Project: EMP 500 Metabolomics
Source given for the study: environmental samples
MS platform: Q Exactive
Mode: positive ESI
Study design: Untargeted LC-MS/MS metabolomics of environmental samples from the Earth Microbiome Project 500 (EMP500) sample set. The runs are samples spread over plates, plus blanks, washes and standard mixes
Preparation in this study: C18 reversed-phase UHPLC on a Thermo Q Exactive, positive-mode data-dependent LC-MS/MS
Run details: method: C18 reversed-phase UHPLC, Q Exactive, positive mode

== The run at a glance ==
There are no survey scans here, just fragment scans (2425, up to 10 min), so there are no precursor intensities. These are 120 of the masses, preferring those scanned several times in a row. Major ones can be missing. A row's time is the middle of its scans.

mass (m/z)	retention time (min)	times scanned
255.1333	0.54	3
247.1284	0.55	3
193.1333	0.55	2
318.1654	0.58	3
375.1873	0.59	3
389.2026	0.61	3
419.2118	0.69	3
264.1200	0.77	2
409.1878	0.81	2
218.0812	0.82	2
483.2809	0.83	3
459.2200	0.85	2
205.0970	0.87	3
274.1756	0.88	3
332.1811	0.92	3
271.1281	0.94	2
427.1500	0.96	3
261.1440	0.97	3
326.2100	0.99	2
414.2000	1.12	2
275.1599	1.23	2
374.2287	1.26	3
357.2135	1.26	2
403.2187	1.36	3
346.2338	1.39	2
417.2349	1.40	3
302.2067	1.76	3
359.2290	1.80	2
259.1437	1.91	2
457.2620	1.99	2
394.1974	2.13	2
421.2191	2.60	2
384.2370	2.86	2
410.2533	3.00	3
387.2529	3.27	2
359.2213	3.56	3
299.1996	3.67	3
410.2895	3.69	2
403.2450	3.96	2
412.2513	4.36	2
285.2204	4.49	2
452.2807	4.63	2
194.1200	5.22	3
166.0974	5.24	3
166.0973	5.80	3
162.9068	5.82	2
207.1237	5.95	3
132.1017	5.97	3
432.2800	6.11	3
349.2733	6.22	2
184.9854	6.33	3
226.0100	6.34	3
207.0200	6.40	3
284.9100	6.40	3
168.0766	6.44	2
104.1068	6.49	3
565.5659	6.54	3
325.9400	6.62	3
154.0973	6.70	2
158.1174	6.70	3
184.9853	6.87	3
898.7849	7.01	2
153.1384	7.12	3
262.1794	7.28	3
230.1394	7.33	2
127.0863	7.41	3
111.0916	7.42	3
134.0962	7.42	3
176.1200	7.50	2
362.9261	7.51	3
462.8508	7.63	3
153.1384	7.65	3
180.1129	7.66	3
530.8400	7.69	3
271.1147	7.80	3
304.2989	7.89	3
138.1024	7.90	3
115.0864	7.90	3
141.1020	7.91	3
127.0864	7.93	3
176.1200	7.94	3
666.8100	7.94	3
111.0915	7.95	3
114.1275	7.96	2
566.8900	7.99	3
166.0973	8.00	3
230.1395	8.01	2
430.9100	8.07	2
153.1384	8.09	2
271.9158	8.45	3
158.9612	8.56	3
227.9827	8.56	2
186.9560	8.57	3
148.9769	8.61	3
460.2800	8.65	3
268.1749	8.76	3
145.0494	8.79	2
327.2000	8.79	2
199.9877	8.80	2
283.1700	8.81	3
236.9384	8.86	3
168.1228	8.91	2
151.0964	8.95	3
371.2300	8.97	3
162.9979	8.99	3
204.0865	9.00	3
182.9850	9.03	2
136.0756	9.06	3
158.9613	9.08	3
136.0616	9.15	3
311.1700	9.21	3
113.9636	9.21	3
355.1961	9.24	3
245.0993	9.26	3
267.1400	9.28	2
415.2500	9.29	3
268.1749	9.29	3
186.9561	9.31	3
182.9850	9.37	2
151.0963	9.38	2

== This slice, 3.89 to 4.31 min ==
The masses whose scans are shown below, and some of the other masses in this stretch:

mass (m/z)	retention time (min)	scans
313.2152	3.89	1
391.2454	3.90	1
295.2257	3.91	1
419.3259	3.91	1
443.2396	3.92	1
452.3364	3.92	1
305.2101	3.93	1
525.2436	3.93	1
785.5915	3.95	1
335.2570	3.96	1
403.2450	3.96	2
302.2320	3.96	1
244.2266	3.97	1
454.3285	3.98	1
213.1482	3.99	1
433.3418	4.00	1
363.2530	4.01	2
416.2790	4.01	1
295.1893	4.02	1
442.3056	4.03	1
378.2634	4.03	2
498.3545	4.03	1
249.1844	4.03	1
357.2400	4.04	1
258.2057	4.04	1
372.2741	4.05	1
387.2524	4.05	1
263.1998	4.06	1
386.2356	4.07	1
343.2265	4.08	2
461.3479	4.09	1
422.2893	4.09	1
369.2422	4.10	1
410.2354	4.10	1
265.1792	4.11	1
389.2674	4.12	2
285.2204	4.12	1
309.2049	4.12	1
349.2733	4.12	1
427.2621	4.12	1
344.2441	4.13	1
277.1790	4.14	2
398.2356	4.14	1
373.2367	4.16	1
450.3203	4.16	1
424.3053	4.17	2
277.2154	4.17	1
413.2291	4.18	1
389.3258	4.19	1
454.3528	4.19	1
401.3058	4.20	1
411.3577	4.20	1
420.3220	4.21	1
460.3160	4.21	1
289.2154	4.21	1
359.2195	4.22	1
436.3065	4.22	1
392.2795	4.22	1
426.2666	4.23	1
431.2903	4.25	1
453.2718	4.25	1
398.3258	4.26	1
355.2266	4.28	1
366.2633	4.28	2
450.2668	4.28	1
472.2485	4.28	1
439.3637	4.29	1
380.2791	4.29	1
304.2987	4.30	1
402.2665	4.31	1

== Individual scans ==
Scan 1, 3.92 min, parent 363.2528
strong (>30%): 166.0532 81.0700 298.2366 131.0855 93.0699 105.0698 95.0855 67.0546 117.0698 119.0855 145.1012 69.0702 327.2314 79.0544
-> The ion is C22H35O4+.
Fragment ions: 327.2314 C22H31O2+ loss of 2 H2O; 145.1012 C11H13+; 131.0855 C10H11+; 119.0855 C9H11+; 117.0698 C9H9+; 105.0698 C8H9+; 95.0855 C7H11+; 93.0699 C7H9+; 81.0700 C6H9+; 79.0544 C6H7+; 69.0702 C5H9+; 67.0546 C5H7+

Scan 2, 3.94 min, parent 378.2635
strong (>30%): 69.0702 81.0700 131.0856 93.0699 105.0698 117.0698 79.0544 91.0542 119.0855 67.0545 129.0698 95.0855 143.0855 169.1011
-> The ion is C22H36NO4+.
Fragment ions: 169.1011 C13H13+; 143.0855 C11H11+; 131.0856 C10H11+; 129.0698 C10H9+; 119.0855 C9H11+; 117.0698 C9H9+; 105.0698 C8H9+; 95.0855 C7H11+; 93.0699 C7H9+; 91.0542 C7H7+; 81.0700 C6H9+; 79.0544 C6H7+; 69.0702 C5H9+; 67.0545 C5H7+

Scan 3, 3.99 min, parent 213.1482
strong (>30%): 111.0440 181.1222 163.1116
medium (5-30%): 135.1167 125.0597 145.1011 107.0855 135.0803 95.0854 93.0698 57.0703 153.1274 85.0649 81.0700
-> The ion is C12H21O3+.
Fragment ions: 181.1222 C11H17O2+ loss of CH4O; 163.1116 C11H15O+; 153.1274 C10H17O+ loss of C2H4O2; 145.1011 C11H13+; 135.1167 C10H15+ loss of C2H6O3; 135.0803 C9H11O+; 125.0597 C7H9O2+ loss of C5H12O; 111.0440 C6H7O2+; 107.0855 C8H11+; 95.0854 C7H11+; 93.0698 C7H9+; 85.0649 C5H9O+; 81.0700 C6H9+; 57.0703 C4H9+

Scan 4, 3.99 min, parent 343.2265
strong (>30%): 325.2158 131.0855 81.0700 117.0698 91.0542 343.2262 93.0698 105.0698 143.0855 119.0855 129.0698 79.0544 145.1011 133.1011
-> The ion is C22H31O3+.
Fragment ions: 343.2262 C22H31O3+ (precursor); 325.2158 C22H29O2+ loss of H2O; 145.1011 C11H13+; 143.0855 C11H11+; 133.1011 C10H13+; 131.0855 C10H11+; 129.0698 C10H9+; 119.0855 C9H11+; 117.0698 C9H9+; 105.0698 C8H9+; 93.0698 C7H9+; 91.0542 C7H7+; 81.0700 C6H9+; 79.0544 C6H7+

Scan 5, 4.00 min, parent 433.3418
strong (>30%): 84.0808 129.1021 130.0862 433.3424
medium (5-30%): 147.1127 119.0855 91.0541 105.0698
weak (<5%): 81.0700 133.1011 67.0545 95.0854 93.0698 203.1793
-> FA 20:4 amide of lysine, C26H44N2O3, [M+H]+ (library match).
Fragment ions: 433.3424 C26H45N2O3+ (precursor); 203.1793 C15H23+; 147.1127 C6H15N2O2+; 133.1011 C10H13+; 130.0862 C6H12NO2+; 129.1021 C6H13N2O+; 119.0855 C9H11+; 105.0698 C8H9+; 95.0854 C7H11+; 93.0698 C7H9+; 91.0541 C7H7+; 84.0808 C5H10N+; 81.0700 C6H9+; 67.0545 C5H7+

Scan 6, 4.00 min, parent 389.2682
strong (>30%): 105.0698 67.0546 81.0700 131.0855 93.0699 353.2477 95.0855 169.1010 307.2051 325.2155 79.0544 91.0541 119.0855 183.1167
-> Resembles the [M+H-H2O]+ spectrum of FA 20:5;O (m/z 301.2162); the precursor differs by +C4H8O2. That gives C24H37O4+. The formula is firmer than the structure.
Fragment ions: 353.2477 C24H33O2+ loss of 2 H2O; 325.2155 C22H29O2+; 183.1167 C14H15+; 169.1010 C13H13+; 131.0855 C10H11+; 119.0855 C9H11+; 105.0698 C8H9+; 95.0855 C7H11+; 93.0699 C7H9+; 91.0541 C7H7+; 81.0700 C6H9+; 79.0544 C6H7+; 67.0546 C5H7+

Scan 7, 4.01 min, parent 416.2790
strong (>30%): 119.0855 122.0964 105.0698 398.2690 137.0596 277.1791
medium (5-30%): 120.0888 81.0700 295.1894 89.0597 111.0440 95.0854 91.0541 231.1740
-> The ion is C25H38NO4+.
Fragment ions: 398.2690 C25H36NO3+ loss of H2O; 295.1894 C17H27O4+; 277.1791 C17H25O3+; 231.1740 C16H23O+; 137.0596 C8H9O2+; 122.0964 C8H12N+; 119.0855 C9H11+; 111.0440 C6H7O2+; 105.0698 C8H9+; 95.0854 C7H11+; 91.0541 C7H7+; 81.0700 C6H9+

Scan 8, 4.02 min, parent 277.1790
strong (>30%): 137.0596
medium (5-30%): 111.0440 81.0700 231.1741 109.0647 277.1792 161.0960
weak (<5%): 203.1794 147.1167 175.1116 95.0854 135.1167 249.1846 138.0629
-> The ion is C17H25O3+.
Fragment ions: 277.1792 C17H25O3+ (precursor); 231.1741 C16H23O+ loss of CH2O2; 203.1794 C15H23+ loss of C2H2O3; 175.1116 C12H15O+; 161.0960 C11H13O+; 147.1167 C11H15+; 137.0596 C8H9O2+; 111.0440 C6H7O2+; 109.0647 C7H9O+; 95.0854 C7H11+; 81.0700 C6H9+

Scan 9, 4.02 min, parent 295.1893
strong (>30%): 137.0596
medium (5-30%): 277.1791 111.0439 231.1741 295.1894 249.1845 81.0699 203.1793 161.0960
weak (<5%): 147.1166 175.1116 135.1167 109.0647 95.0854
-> The ion is C17H27O4+.
Fragment ions: 295.1894 C17H27O4+ (precursor); 277.1791 C17H25O3+ loss of H2O; 249.1845 C16H25O2+ loss of CH2O2; 231.1741 C16H23O+ loss of CH2O2 + H2O; 203.1793 C15H23+ loss of C2H4O4; 175.1116 C12H15O+; 161.0960 C11H13O+; 147.1166 C11H15+; 137.0596 C8H9O2+; 135.1167 C10H15+; 111.0439 C6H7O2+; 81.0699 C6H9+

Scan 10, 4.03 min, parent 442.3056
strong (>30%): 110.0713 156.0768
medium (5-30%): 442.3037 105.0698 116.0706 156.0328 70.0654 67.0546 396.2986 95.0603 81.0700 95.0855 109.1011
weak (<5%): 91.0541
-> Level 3: C26H39N3O3 | [M+H]+ | FA 20:4 amide of histidine or isomer. The spectrum does not separate it from *NC(Cc1ncc[nH]1)C(=O)O with * = one 20:4 acyl chain.
Fragment ions: 442.3037 C26H40N3O3+ (precursor); 156.0768 C6H10N3O2+; 110.0713 C5H8N3+; 109.1011 C8H13+; 105.0698 C8H9+; 95.0855 C7H11+; 95.0603 C5H7N2+; 91.0541 C7H7+; 81.0700 C6H9+; 70.0654 C4H8N+; 67.0546 C5H7+

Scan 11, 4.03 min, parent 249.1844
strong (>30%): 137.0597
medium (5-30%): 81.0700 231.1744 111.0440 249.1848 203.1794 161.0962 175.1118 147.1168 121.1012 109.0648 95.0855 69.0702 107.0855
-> The ion is C16H25O2+.
Fragment ions: 249.1848 C16H25O2+ (precursor); 231.1744 C16H23O+ loss of H2O; 203.1794 C15H23+ loss of CH2O2; 175.1118 C12H15O+ loss of C4H10O; 161.0962 C11H13O+ loss of C5H12O; 147.1168 C11H15+; 137.0597 C8H9O2+; 121.1012 C9H13+; 111.0440 C6H7O2+; 109.0648 C7H9O+; 107.0855 C8H11+; 95.0855 C7H11+; 81.0700 C6H9+; 69.0702 C5H9+

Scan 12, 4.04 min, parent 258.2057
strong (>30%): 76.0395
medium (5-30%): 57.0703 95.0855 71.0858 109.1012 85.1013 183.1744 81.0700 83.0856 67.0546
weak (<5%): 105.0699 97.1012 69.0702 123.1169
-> Neutral formula C14H27NO3 ([M+H]+); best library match N-Lauroylglycine, SMILES CCCCCCCCCCCC(=O)NCC(=O)O. Chain, branch and double-bond positions are not determined.
Fragment ions: 123.1169 C9H15+; 109.1012 C8H13+; 97.1012 C7H13+; 95.0855 C7H11+; 85.1013 C6H13+; 83.0856 C6H11+; 81.0700 C6H9+; 76.0395 C2H6NO2+; 71.0858 C5H11+; 69.0702 C5H9+; 67.0546 C5H7+; 57.0703 C4H9+

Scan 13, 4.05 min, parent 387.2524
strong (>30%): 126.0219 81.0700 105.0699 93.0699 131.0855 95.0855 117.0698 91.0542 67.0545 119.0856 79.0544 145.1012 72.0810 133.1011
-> The ion is C24H35O4+.
Fragment ions: 145.1012 C11H13+; 133.1011 C10H13+; 131.0855 C10H11+; 119.0856 C9H11+; 117.0698 C9H9+; 105.0699 C8H9+; 95.0855 C7H11+; 93.0699 C7H9+; 91.0542 C7H7+; 81.0700 C6H9+; 79.0544 C6H7+; 67.0545 C5H7+

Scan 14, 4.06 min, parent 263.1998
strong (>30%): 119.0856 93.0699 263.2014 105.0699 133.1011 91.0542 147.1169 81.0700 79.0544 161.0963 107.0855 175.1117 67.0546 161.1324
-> The ion is C17H27O2+.
Fragment ions: 263.2014 C17H27O2+ (precursor); 175.1117 C12H15O+ loss of C5H12O; 161.1324 C12H17+; 161.0963 C11H13O+; 147.1169 C11H15+; 133.1011 C10H13+; 119.0856 C9H11+; 107.0855 C8H11+; 105.0699 C8H9+; 93.0699 C7H9+; 91.0542 C7H7+; 81.0700 C6H9+; 79.0544 C6H7+; 67.0546 C5H7+

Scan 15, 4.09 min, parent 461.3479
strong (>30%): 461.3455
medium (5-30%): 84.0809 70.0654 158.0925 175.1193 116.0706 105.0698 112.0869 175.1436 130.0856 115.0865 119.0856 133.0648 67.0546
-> C26H45N4O3+ fits the precursor's mass; [M+H]+ of C26H44N4O3. Structure not assigned.
Fragment ions: 461.3455 C26H45N4O3+ (precursor); 175.1436 C8H19N2O2+; 175.1193 C6H15N4O2+; 158.0925 C6H12N3O2+; 133.0648 C9H9O+; 130.0856 C6H12NO2+; 119.0856 C9H11+; 116.0706 C5H10NO2+; 115.0865 C5H11N2O+; 112.0869 C5H10N3+; 105.0698 C8H9+; 84.0809 C5H10N+; 70.0654 C4H8N+; 67.0546 C5H7+

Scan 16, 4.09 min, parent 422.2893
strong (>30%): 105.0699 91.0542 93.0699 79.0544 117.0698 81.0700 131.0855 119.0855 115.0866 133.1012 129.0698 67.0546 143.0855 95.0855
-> The ion is C24H40NO5+.
Fragment ions: 143.0855 C11H11+; 133.1012 C10H13+; 131.0855 C10H11+; 129.0698 C10H9+; 119.0855 C9H11+; 117.0698 C9H9+; 105.0699 C8H9+; 95.0855 C7H11+; 93.0699 C7H9+; 91.0542 C7H7+; 81.0700 C6H9+; 79.0544 C6H7+; 67.0546 C5H7+

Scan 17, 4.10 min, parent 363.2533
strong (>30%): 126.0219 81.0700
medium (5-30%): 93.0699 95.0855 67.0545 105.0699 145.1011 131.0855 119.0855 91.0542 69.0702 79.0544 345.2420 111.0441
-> The ion is C22H35O4+.
Fragment ions: 345.2420 C22H33O3+ loss of H2O; 145.1011 C11H13+; 131.0855 C10H11+; 119.0855 C9H11+; 111.0441 C6H7O2+; 105.0699 C8H9+; 95.0855 C7H11+; 93.0699 C7H9+; 91.0542 C7H7+; 81.0700 C6H9+; 79.0544 C6H7+; 69.0702 C5H9+; 67.0545 C5H7+

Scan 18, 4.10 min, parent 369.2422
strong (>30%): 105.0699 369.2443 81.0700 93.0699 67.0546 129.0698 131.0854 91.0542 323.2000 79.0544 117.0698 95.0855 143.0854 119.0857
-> The ion is C24H33O3+.
Fragment ions: 369.2443 C24H33O3+ (precursor); 323.2000 C22H27O2+ loss of C2H6O; 143.0854 C11H11+; 131.0854 C10H11+; 129.0698 C10H9+; 119.0857 C9H11+; 117.0698 C9H9+; 105.0699 C8H9+; 95.0855 C7H11+; 93.0699 C7H9+; 91.0542 C7H7+; 81.0700 C6H9+; 79.0544 C6H7+; 67.0546 C5H7+

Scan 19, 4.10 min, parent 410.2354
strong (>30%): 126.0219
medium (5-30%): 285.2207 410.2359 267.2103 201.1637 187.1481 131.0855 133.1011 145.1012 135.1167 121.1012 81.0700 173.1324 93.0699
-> FA 20:5 amide of taurine, C22H35NO4S, [M+H]+ (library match). The chain is known only by its carbons and double bonds.
Fragment ions: 410.2359 C22H36NO4S+ (precursor); 285.2207 C20H29O+; 267.2103 C20H27+; 201.1637 C15H21+; 187.1481 C14H19+; 173.1324 C13H17+; 145.1012 C11H13+; 135.1167 C10H15+; 133.1011 C10H13+; 131.0855 C10H11+; 126.0219 C2H8NO3S+; 121.1012 C9H13+; 93.0699 C7H9+; 81.0700 C6H9+

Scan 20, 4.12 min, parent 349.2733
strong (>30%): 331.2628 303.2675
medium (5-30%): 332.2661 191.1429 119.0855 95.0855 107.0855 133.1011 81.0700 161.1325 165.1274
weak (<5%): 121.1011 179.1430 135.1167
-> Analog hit: Prostaglandin A1 | CCCCCC(O)C=CC1C=CC(=O)C1CCCCCCC(=O)O | [M+H-H2O]+ | delta +30.0470 | +C2H6. Ion formula C22H37O3+. The scaffold is a hypothesis.
Fragment ions: 331.2628 C22H35O2+ loss of H2O; 303.2675 C21H35O+ loss of CH2O2; 191.1429 C13H19O+; 165.1274 C11H17O+; 161.1325 C12H17+; 135.1167 C10H15+; 133.1011 C10H13+; 121.1011 C9H13+; 119.0855 C9H11+; 107.0855 C8H11+; 95.0855 C7H11+; 81.0700 C6H9+

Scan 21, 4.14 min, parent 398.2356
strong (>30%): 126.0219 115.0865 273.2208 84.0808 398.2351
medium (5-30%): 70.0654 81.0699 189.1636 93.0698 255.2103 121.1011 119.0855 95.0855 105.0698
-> A weak lead: FA 19:4 amide of taurine, C21H35NO4S, [M+H]+.
Fragment ions: 398.2351 C21H36NO4S+ (precursor); 273.2208 C19H29O+; 255.2103 C19H27+; 189.1636 C14H21+; 126.0219 C2H8NO3S+; 121.1011 C9H13+; 119.0855 C9H11+; 105.0698 C8H9+; 95.0855 C7H11+; 93.0698 C7H9+; 84.0808 C5H10N+; 81.0699 C6H9+; 70.0654 C4H8N+

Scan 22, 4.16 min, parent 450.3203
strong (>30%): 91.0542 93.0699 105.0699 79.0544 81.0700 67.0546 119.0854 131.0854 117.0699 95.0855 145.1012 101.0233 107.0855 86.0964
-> The ion is C26H44NO5+.
Fragment ions: 145.1012 C11H13+; 131.0854 C10H11+; 119.0854 C9H11+; 117.0699 C9H9+; 107.0855 C8H11+; 105.0699 C8H9+; 101.0233 C4H5O3+; 95.0855 C7H11+; 93.0699 C7H9+; 91.0542 C7H7+; 81.0700 C6H9+; 79.0544 C6H7+; 67.0546 C5H7+

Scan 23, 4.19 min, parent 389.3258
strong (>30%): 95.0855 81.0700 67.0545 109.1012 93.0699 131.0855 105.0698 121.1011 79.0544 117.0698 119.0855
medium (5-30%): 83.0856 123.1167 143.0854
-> Likely formula C22H44O5 ([M+H]+, ion C22H45O5+). A better scan would help confirm this.
Fragment ions: 143.0854 C11H11+; 131.0855 C10H11+; 123.1167 C9H15+; 121.1011 C9H13+; 119.0855 C9H11+; 117.0698 C9H9+; 109.1012 C8H13+; 105.0698 C8H9+; 95.0855 C7H11+; 93.0699 C7H9+; 83.0856 C6H11+; 81.0700 C6H9+; 79.0544 C6H7+; 67.0545 C5H7+

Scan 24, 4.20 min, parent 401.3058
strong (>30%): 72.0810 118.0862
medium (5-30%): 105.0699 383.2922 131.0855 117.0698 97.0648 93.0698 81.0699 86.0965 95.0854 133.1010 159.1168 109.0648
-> Fragments with one fitting formula: 159.1168 C12H15+, 133.1010 C10H13+, 131.0855 C10H11+, 118.0862 C5H12NO2+, 117.0698 C9H9+, 109.0648 C7H9O+, 105.0699 C8H9+, 97.0648 C6H9O+, 95.0854 C7H11+, 93.0698 C7H9+, 86.0965 C5H12N+, 81.0699 C6H9+, 72.0810 C4H10N+. Possible markers: 86.0965 (leucine or isoleucine immonium).

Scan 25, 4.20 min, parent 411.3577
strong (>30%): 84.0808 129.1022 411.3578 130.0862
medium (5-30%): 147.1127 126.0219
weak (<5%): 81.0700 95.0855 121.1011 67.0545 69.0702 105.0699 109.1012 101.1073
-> Likely formula C24H46N2O3 ([M+H]+, ion C24H47N2O3+).
Fragment ions: 411.3578 C24H47N2O3+ (precursor); 147.1127 C6H15N2O2+; 130.0862 C6H12NO2+; 129.1022 C6H13N2O+; 95.0855 C7H11+; 84.0808 C5H10N+; 81.0700 C6H9+

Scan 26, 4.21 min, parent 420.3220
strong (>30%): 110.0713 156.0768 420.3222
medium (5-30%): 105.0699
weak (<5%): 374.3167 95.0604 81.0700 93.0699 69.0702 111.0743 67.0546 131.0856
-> A weak lead: FA 18:1 amide of histidine, C24H41N3O3, [M+H]+.
Fragment ions: 420.3222 C24H42N3O3+ (precursor); 374.3167 C23H40N3O+ loss of CH2O2; 156.0768 C6H10N3O2+; 110.0713 C5H8N3+; 105.0699 C8H9+

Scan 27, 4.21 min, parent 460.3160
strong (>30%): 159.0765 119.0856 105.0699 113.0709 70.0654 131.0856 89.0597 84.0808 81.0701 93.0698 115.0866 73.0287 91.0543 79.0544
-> [M+H]+ of C26H41N3O4. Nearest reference: FA 20:5 amide of citrulline; the fit is partial. Double-bond position and branching are not determined.
Fragment ions: 159.0765 C6H11N2O3+; 131.0856 C10H11+; 119.0856 C9H11+; 115.0866 C5H11N2O+; 113.0709 C5H9N2O+; 105.0699 C8H9+; 93.0698 C7H9+; 91.0543 C7H7+; 81.0701 C6H9+; 79.0544 C6H7+; 70.0654 C4H8N+

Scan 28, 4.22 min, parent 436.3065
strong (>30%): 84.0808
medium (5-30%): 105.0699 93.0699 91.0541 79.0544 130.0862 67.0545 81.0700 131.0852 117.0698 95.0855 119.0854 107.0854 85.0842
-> Tentative composition C25H42NO5+. A better scan would help confirm this.
Fragment ions: 131.0852 C10H11+; 119.0854 C9H11+; 117.0698 C9H9+; 107.0854 C8H11+; 105.0699 C8H9+; 95.0855 C7H11+; 93.0699 C7H9+; 91.0541 C7H7+; 81.0700 C6H9+; 79.0544 C6H7+; 67.0545 C5H7+

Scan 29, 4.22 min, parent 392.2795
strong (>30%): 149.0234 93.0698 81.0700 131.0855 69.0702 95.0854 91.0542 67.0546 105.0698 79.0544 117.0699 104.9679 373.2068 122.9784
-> The ion is C23H38NO4+.
Fragment ions: 149.0234 C8H5O3+; 131.0855 C10H11+; 117.0699 C9H9+; 105.0698 C8H9+; 95.0854 C7H11+; 93.0698 C7H9+; 91.0542 C7H7+; 81.0700 C6H9+; 79.0544 C6H7+; 69.0702 C5H9+; 67.0546 C5H7+

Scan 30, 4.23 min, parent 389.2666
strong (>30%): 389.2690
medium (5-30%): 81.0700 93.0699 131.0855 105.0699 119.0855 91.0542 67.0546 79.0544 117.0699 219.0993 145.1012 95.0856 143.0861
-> Fragments with one fitting formula: 145.1012 C11H13+, 143.0861 C11H11+, 131.0855 C10H11+, 119.0855 C9H11+, 117.0699 C9H9+, 105.0699 C8H9+, 95.0856 C7H11+, 93.0699 C7H9+, 91.0542 C7H7+, 81.0700 C6H9+, 79.0544 C6H7+, 67.0546 C5H7+. Possible markers: 91.0542 (benzyl or tropylium).

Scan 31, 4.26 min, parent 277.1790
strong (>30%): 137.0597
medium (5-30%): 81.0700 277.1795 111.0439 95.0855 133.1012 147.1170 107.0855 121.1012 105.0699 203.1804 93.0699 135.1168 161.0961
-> The ion is C17H25O3+.
Fragment ions: 277.1795 C17H25O3+ (precursor); 161.0961 C11H13O+; 147.1170 C11H15+; 137.0597 C8H9O2+; 135.1168 C10H15+; 133.1012 C10H13+; 121.1012 C9H13+; 111.0439 C6H7O2+; 107.0855 C8H11+; 105.0699 C8H9+; 95.0855 C7H11+; 93.0699 C7H9+; 81.0700 C6H9+

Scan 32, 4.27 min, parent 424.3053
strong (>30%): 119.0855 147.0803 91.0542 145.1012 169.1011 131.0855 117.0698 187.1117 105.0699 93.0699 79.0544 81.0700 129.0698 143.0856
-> The ion is C24H42NO5+.
Fragment ions: 187.1117 C13H15O+; 169.1011 C13H13+; 147.0803 C10H11O+; 145.1012 C11H13+; 143.0856 C11H11+; 131.0855 C10H11+; 129.0698 C10H9+; 119.0855 C9H11+; 117.0698 C9H9+; 105.0699 C8H9+; 93.0699 C7H9+; 91.0542 C7H7+; 81.0700 C6H9+; 79.0544 C6H7+

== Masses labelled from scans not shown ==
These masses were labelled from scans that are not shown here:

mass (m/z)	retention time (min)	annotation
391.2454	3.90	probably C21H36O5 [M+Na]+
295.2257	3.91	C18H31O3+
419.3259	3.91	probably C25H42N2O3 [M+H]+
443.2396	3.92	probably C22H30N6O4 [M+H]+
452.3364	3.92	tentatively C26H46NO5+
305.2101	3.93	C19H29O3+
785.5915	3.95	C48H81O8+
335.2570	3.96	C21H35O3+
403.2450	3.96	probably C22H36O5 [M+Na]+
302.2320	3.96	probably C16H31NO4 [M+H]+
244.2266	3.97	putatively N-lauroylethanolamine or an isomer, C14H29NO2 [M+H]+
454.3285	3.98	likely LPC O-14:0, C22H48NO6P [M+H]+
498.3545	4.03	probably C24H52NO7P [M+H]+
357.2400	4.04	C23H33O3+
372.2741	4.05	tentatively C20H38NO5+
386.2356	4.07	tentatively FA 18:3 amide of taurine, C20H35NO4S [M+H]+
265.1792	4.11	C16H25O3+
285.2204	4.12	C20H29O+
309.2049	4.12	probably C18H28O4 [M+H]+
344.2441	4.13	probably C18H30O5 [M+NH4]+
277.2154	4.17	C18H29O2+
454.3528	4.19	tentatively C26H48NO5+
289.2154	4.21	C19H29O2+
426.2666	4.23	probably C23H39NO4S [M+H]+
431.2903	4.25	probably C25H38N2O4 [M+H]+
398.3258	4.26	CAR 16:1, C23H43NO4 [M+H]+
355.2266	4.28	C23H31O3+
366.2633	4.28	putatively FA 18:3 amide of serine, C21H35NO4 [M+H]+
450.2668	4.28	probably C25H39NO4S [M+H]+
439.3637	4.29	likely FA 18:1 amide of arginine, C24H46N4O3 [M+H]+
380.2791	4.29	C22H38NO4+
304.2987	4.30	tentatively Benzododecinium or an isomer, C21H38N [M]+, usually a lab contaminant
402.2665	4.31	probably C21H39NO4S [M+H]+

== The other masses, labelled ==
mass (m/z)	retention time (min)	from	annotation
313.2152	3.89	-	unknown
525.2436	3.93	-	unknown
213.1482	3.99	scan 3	C12H21O3+
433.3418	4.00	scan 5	putatively FA 20:4 amide of lysine, C26H44N2O3 [M+H]+
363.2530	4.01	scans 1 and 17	C22H35O4+
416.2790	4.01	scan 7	C25H38NO4+
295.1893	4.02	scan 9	C17H27O4+
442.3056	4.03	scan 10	tentatively FA 20:4 amide of histidine or an isomer, C26H39N3O3 [M+H]+
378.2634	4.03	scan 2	C22H36NO4+
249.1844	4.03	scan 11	C16H25O2+
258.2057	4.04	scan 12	putatively N-Lauroylglycine or an isomer, C14H27NO3 [M+H]+
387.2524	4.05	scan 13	C24H35O4+
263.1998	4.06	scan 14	C17H27O2+
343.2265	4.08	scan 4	C22H31O3+
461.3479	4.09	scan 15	probably C26H44N4O3 [M+H]+
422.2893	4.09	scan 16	C24H40NO5+
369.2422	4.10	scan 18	C24H33O3+
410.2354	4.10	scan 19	putatively FA 20:5 amide of taurine, C22H35NO4S [M+H]+
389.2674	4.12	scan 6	C24H37O4+
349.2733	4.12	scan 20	C22H37O3+
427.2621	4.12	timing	probably [M+NH4]+ of the molecule that gives 410.2354 (putatively FA 20:5 amide of taurine)
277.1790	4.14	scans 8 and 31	C17H25O3+
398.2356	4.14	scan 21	tentatively FA 19:4 amide of taurine, C21H35NO4S [M+H]+
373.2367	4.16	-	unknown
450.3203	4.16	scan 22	C26H44NO5+
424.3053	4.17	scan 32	C24H42NO5+
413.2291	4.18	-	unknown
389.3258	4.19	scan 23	probably C22H44O5 [M+H]+
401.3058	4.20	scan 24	unknown
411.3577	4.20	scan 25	probably C24H46N2O3 [M+H]+
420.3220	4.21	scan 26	tentatively FA 18:1 amide of histidine, C24H41N3O3 [M+H]+
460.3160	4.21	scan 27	tentatively FA 20:5 amide of citrulline or an isomer, C26H41N3O4 [M+H]+
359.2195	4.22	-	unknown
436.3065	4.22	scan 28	tentatively C25H42NO5+
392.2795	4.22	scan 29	C23H38NO4+
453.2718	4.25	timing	probably [M+Na]+ of the molecule that gives 431.2903 (C25H38N2O4)
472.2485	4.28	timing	probably [M+Na]+ of the molecule that gives 450.2668 (C25H39NO4S)

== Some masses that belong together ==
- At 4.10 min, 2 masses probably come from one molecule, putatively FA 20:5 amide of taurine (C22H35NO4S): 410.2354 [M+H]+ and 427.2621 [M+NH4]+.
- At 4.25 min, 2 masses probably come from one molecule, C25H38N2O4: 431.2903 [M+H]+ and 453.2718 [M+Na]+.
- At 4.28 min, 2 masses probably come from one molecule, C25H39NO4S: 450.2668 [M+H]+ and 472.2485 [M+Na]+.